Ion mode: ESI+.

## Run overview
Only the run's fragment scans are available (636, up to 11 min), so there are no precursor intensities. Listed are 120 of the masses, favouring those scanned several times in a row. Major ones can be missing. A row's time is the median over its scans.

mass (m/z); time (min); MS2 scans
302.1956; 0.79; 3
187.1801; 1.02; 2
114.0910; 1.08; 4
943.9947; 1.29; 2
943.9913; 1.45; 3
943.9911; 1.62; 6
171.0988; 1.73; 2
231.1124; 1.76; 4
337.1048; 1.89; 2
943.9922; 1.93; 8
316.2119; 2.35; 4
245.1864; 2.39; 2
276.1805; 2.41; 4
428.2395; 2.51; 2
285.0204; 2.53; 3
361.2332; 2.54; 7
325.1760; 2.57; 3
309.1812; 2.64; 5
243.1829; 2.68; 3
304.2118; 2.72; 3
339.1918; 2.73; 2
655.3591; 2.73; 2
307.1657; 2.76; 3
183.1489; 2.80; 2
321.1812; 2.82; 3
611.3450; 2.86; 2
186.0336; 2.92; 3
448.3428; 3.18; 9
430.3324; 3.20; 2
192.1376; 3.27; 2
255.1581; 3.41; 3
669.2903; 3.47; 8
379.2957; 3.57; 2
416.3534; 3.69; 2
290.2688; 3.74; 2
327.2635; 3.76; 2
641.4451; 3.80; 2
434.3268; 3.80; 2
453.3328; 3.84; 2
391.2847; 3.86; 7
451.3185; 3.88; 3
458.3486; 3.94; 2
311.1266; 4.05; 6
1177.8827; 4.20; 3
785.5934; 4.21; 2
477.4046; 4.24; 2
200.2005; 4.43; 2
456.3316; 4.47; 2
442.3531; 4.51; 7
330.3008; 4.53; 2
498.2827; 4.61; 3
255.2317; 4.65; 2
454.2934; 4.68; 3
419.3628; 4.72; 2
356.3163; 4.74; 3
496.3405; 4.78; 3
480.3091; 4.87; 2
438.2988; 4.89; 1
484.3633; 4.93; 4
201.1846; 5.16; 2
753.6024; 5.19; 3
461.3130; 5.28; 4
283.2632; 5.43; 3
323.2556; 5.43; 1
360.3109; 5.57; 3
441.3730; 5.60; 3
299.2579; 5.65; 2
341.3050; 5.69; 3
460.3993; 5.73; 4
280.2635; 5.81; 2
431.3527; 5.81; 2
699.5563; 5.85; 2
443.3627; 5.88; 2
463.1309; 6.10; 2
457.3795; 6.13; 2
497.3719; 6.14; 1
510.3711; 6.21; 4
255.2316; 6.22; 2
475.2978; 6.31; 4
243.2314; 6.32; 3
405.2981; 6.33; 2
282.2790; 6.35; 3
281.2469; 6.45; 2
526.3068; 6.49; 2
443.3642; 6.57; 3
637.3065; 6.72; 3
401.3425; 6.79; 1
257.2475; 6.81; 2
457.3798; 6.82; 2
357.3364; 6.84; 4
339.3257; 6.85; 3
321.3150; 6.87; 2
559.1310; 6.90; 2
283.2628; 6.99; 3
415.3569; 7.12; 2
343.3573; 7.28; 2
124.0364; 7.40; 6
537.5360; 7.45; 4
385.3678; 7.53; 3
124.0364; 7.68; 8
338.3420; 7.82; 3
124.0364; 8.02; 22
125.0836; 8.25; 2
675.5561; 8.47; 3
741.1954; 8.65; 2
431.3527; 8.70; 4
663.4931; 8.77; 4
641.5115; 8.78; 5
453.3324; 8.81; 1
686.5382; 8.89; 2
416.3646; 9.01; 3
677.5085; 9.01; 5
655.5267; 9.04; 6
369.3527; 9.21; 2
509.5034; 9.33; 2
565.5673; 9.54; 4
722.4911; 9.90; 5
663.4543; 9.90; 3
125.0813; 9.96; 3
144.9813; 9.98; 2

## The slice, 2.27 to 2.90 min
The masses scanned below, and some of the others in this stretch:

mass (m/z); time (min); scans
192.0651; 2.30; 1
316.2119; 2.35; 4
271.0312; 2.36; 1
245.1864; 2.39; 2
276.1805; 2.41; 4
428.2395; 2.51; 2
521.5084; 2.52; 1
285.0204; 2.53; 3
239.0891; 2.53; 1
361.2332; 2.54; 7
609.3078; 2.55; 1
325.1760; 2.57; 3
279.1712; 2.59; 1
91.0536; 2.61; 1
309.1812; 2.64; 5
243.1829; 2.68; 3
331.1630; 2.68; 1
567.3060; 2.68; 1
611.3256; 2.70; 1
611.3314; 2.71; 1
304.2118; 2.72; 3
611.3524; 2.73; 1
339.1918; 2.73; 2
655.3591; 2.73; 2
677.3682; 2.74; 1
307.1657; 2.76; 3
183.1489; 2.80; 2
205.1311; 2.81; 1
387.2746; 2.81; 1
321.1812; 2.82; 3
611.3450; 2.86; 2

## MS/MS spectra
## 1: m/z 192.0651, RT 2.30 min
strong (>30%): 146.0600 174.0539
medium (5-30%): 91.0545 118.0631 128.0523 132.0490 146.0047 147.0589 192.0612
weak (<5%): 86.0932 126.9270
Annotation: Likely formula C10H9NO3 ([M+H]+, ion C10H10NO3+). Estimated probability 0.80.
Fragment ions: 91.0545 C7H7+; 146.0600 C9H8NO+ (CH2O2 lost); 174.0539 C10H8NO2+ (H2O lost)

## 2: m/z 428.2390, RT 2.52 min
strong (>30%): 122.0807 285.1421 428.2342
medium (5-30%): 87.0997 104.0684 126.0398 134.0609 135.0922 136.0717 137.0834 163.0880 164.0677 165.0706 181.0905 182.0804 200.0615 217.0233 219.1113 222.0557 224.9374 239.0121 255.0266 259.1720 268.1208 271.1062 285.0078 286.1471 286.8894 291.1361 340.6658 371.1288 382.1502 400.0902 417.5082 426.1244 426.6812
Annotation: Small ions: 122.0807 C4H12NO3+.

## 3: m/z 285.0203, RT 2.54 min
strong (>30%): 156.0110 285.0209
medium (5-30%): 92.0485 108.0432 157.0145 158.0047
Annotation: [M+H]+ of C10H9ClN4O2S, probably Sulfachloropyridazine, Nc1ccc(S(=O)(=O)Nc2ccc(Cl)nn2)cc1. Estimated probability 0.74. Class: Benzene and substituted derivatives.
Structure candidates for C10H9ClN4O2S [M+H]+, most likely first: Sulfachloropyridazine, Nc1ccc(S(=O)(=O)Nc2ccc(Cl)nn2)cc1, p=0.74; Sulfaclozine, Nc1ccc(S(=O)(=O)Nc2cncc(Cl)n2)cc1, p=0.09; not listed, p=0.17
Fragment ions: 92.0485 C6H6N+; 156.0110 C6H6NO2S+; 285.0209 C10H10ClN4O2S+ precursor

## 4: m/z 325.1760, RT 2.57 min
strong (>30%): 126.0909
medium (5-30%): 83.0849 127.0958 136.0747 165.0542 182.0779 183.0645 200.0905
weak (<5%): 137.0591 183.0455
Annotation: Tentative composition C16H25N2O5+. Estimated probability 0.58.
Fragment ions: 83.0849 C6H11+; 126.0909 C7H12NO+; 136.0747 C8H10NO+; 137.0591 C8H9O2+; 165.0542 C9H9O3+; 183.0645 C9H11O4+; 200.0905 C9H14NO4+

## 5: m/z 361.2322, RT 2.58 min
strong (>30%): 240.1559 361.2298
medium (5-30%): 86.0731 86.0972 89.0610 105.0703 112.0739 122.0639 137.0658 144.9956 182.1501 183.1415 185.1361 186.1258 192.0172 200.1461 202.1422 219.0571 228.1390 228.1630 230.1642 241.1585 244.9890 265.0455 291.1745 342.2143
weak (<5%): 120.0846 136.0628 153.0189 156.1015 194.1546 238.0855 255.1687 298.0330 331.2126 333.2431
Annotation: Small ions: 105.0703 C8H9+, 86.0972 C5H12N+.

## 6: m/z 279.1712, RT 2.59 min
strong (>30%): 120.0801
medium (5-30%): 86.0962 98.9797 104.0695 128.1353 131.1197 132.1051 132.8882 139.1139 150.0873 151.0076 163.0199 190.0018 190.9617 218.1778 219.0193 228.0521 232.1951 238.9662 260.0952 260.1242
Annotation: Likely formula C15H22N2O3 ([M+H]+, ion C15H23N2O3+). Estimated probability 0.84. Class: Carboxylic acids and derivatives.
Structure candidates for C15H22N2O3 [M+H]+, most likely first: H-Phe-Leu-OH, CC(C)CC(NC(=O)C(N)Cc1ccccc1)C(=O)O, p=0.08; Phenylalanylisoleucine, CCC(C)C(NC(=O)C(N)Cc1ccccc1)C(=O)O, p=0.04; not listed, p=0.88
Fragment ions: 86.0962 C5H12N+; 104.0695 C4H10NO2+; 120.0801 C8H10N+

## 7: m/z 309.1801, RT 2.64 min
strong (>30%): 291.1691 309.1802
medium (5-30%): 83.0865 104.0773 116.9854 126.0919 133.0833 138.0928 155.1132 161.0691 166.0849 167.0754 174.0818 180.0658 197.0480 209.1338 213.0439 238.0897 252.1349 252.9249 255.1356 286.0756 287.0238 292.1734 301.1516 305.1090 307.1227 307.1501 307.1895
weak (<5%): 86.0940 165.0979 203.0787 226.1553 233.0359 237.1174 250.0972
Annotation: Likely formula C16H24N2O4 ([M+H]+, ion C16H25N2O4+). Estimated probability 0.80.
Fragment ions: 83.0865 C6H11+; 126.0919 C7H12NO+; 166.0849 C9H12NO2+; 180.0658 C9H10NO3+; 291.1691 C16H23N2O3+ (H2O lost); 309.1802 C16H25N2O4+ precursor

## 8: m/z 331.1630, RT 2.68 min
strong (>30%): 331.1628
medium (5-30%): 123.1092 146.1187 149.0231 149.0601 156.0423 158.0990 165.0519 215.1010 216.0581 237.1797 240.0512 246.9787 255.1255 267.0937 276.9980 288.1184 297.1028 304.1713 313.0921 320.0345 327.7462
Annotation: Comes out with scan 7, and together they fit one molecule, C16H24N2O4, as [M+H]+ there and [M+Na]+ here. The ion is then C16H24N2NaO4+.

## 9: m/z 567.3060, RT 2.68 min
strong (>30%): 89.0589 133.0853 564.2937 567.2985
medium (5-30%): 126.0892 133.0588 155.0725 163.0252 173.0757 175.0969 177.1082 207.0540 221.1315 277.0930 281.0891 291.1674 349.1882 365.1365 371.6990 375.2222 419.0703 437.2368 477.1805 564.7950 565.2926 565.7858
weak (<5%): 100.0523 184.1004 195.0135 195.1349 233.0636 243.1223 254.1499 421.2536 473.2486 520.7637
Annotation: Small ions: 89.0589 C4H9O2+. Possible markers: 89.0589 (polyethylene glycol unit).

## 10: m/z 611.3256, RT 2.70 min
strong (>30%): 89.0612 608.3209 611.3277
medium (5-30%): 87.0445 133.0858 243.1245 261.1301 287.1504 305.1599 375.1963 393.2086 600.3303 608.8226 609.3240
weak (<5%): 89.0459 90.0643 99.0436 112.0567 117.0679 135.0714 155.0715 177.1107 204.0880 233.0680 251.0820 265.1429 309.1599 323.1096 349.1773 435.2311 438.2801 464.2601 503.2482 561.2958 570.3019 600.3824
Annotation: Tentative composition C26H52NaO14+. Another ion of the same compound would help confirm this.

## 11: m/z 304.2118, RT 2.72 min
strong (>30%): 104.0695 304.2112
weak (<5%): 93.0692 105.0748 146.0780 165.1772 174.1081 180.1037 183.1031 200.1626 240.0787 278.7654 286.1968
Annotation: Tentative composition C15H30NO5+. Estimated probability 0.55.
Fragment ions: 93.0692 C7H9+; 104.0695 C4H10NO2+; 304.2112 C15H30NO5+ precursor

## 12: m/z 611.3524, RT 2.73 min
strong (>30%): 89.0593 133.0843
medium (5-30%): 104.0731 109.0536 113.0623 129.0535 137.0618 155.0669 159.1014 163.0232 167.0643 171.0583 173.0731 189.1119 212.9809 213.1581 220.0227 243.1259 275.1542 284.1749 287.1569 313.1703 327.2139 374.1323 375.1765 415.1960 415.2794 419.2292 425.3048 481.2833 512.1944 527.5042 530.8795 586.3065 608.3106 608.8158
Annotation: Tentative composition C34H52NaO8+. A better scan would help confirm this.

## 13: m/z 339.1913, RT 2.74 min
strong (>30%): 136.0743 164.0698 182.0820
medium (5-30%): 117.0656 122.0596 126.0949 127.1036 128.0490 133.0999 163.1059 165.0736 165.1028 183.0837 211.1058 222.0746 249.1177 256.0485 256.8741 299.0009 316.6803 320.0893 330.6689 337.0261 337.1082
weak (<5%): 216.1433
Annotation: Tentative composition C17H27N2O5+.

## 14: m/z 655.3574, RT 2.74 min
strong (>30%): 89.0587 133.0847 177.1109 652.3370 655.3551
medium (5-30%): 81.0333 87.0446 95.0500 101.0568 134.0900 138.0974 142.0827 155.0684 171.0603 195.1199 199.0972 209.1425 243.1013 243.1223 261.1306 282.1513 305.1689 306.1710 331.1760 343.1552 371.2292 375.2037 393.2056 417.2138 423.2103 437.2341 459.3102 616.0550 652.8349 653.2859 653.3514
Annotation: Small ions: 95.0500 C6H7O+, 89.0587 C4H9O2+, 87.0446 C4H7O2+. Possible markers: 89.0587 (polyethylene glycol unit).

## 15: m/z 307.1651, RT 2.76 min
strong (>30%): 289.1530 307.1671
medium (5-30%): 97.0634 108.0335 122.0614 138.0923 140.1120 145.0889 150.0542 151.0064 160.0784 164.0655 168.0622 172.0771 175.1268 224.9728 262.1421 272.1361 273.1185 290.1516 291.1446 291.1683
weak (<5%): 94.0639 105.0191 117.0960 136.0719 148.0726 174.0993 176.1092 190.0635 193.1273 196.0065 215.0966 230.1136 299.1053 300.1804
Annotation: Likely formula C16H22N2O4 ([M+H]+, ion C16H23N2O4+). Estimated probability 0.78.
Fragment ions: 105.0191 C3H5O4+; 150.0542 C8H8NO2+; 262.1421 C15H20NO3+ (CH3NO lost); 289.1530 C16H21N2O3+ (H2O lost); 307.1671 C16H23N2O4+ precursor

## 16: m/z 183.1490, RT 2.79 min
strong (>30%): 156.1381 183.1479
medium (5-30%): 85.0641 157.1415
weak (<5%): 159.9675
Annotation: Likely formula C10H18N2O ([M+H]+, ion C10H19N2O+). Estimated probability 0.97.
Fragment ions: 85.0641 C5H9O+ (C5H10N2 lost); 156.1381 C9H18NO+ (HCN lost); 183.1479 C10H19N2O+ precursor

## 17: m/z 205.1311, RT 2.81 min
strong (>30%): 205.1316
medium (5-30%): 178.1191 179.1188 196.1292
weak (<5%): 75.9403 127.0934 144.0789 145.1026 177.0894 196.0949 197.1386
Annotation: Elutes with scan 16, and the two masses fit one molecule, C10H18N2O, as [M+H]+ there and [M+Na]+ here. That would make the ion C10H18N2NaO+.
Fragment ions: 144.0789 C8H11NNa+ (C2H7NO lost); 178.1191 C9H17NNaO+ (HCN lost); 205.1316 C10H18N2NaO+ precursor

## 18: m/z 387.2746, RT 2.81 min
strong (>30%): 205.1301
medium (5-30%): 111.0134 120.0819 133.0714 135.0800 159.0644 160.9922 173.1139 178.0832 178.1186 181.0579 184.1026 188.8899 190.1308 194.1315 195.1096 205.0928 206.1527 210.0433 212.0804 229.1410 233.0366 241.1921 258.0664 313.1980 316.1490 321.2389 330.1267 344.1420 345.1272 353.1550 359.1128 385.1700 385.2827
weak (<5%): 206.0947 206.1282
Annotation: Appears at about the same time as scan 16, and the two masses fit one molecule, C10H18N2O, as [M+H]+ there and [2M+Na]+ here. The ion is then C20H36N4NaO2+.
Fragment ions: 135.0800 C9H11O+; 159.0644 C6H8N4Na+; 178.0832 C8H13NNaO2+; 190.1308 C9H17N3Na+; 195.1096 C8H16N2NaO2+; 205.1301 C10H18N2NaO+; 206.1282 C11H16N3O+; 229.1410 C11H18N4Na+; 313.1980 C16H26N4NaO+ (C4H10O lost)

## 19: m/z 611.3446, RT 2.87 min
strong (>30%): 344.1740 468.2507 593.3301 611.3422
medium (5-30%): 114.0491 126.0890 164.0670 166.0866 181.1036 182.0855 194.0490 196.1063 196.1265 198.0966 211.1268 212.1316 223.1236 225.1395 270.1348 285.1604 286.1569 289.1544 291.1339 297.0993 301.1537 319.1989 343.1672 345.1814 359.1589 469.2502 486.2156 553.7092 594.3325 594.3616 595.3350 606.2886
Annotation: Likely formula C33H46N4O7 ([M+H]+, ion C33H47N4O7+). Estimated probability 0.91. Class: Tetrapyrroles and derivatives.
Fragment ions: 164.0670 C4H10N3O4+; 166.0866 C9H12NO2+; 198.0966 C6H16NO6+; 223.1236 C15H15N2+; 225.1395 C15H17N2+; 270.1348 C13H20NO5+; 285.1604 C17H21N2O2+; 286.1569 C21H20N+; 289.1544 C16H21N2O3+; 291.1339 C15H19N2O4+; 301.1537 C17H21N2O3+; 344.1740 C22H22N3O+; 345.1814 C19H25N2O4+; 359.1589 C19H23N2O5+; 469.2502 C30H33N2O3+; 593.3301 C33H45N4O6+ (H2O lost); 611.3422 C33H47N4O7+ precursor

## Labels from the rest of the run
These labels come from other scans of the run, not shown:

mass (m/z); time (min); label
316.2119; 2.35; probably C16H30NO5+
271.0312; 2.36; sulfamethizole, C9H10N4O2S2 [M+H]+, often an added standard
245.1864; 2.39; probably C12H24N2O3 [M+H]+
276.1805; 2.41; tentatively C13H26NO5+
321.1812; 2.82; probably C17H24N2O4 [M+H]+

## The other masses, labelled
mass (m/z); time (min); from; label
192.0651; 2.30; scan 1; probably C10H9NO3 [M+H]+
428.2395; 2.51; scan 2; unassigned
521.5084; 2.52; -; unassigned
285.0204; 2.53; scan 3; likely Sulfachloropyridazine, C10H9ClN4O2S [M+H]+, often an added standard
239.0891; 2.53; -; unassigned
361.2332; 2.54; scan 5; unassigned
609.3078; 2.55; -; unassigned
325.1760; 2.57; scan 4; tentatively C16H25N2O5+
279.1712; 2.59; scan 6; probably C15H22N2O3 [M+H]+
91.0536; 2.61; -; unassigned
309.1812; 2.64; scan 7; probably C16H24N2O4 [M+H]+
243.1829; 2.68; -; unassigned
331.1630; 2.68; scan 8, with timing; probably [M+Na]+ of the molecule that gives 309.1812 (C16H24N2O4)
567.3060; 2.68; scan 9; unassigned
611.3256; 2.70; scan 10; tentatively C26H52NaO14+
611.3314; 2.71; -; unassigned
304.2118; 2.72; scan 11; tentatively C15H30NO5+
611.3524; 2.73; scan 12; tentatively C34H52NaO8+
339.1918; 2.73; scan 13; tentatively C17H27N2O5+
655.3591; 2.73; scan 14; unassigned
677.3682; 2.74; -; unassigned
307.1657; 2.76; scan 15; probably C16H22N2O4 [M+H]+
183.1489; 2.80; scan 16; probably C10H18N2O [M+H]+
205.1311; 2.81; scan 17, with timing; probably [M+Na]+ of the molecule that gives 183.1489 (C10H18N2O)
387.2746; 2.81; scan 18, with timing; probably [2M+Na]+ of the molecule that gives 183.1489 (C10H18N2O)
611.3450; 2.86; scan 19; probably C33H46N4O7 [M+H]+

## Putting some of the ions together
- At 2.64 min, 2 masses probably come from one molecule, C16H24N2O4: 309.1812 [M+H]+ and 331.1630 [M+Na]+.
- At 2.80 min, 3 masses probably come from one molecule, C10H18N2O: 183.1489 [M+H]+, 205.1311 [M+Na]+ and 387.2746 [2M+Na]+.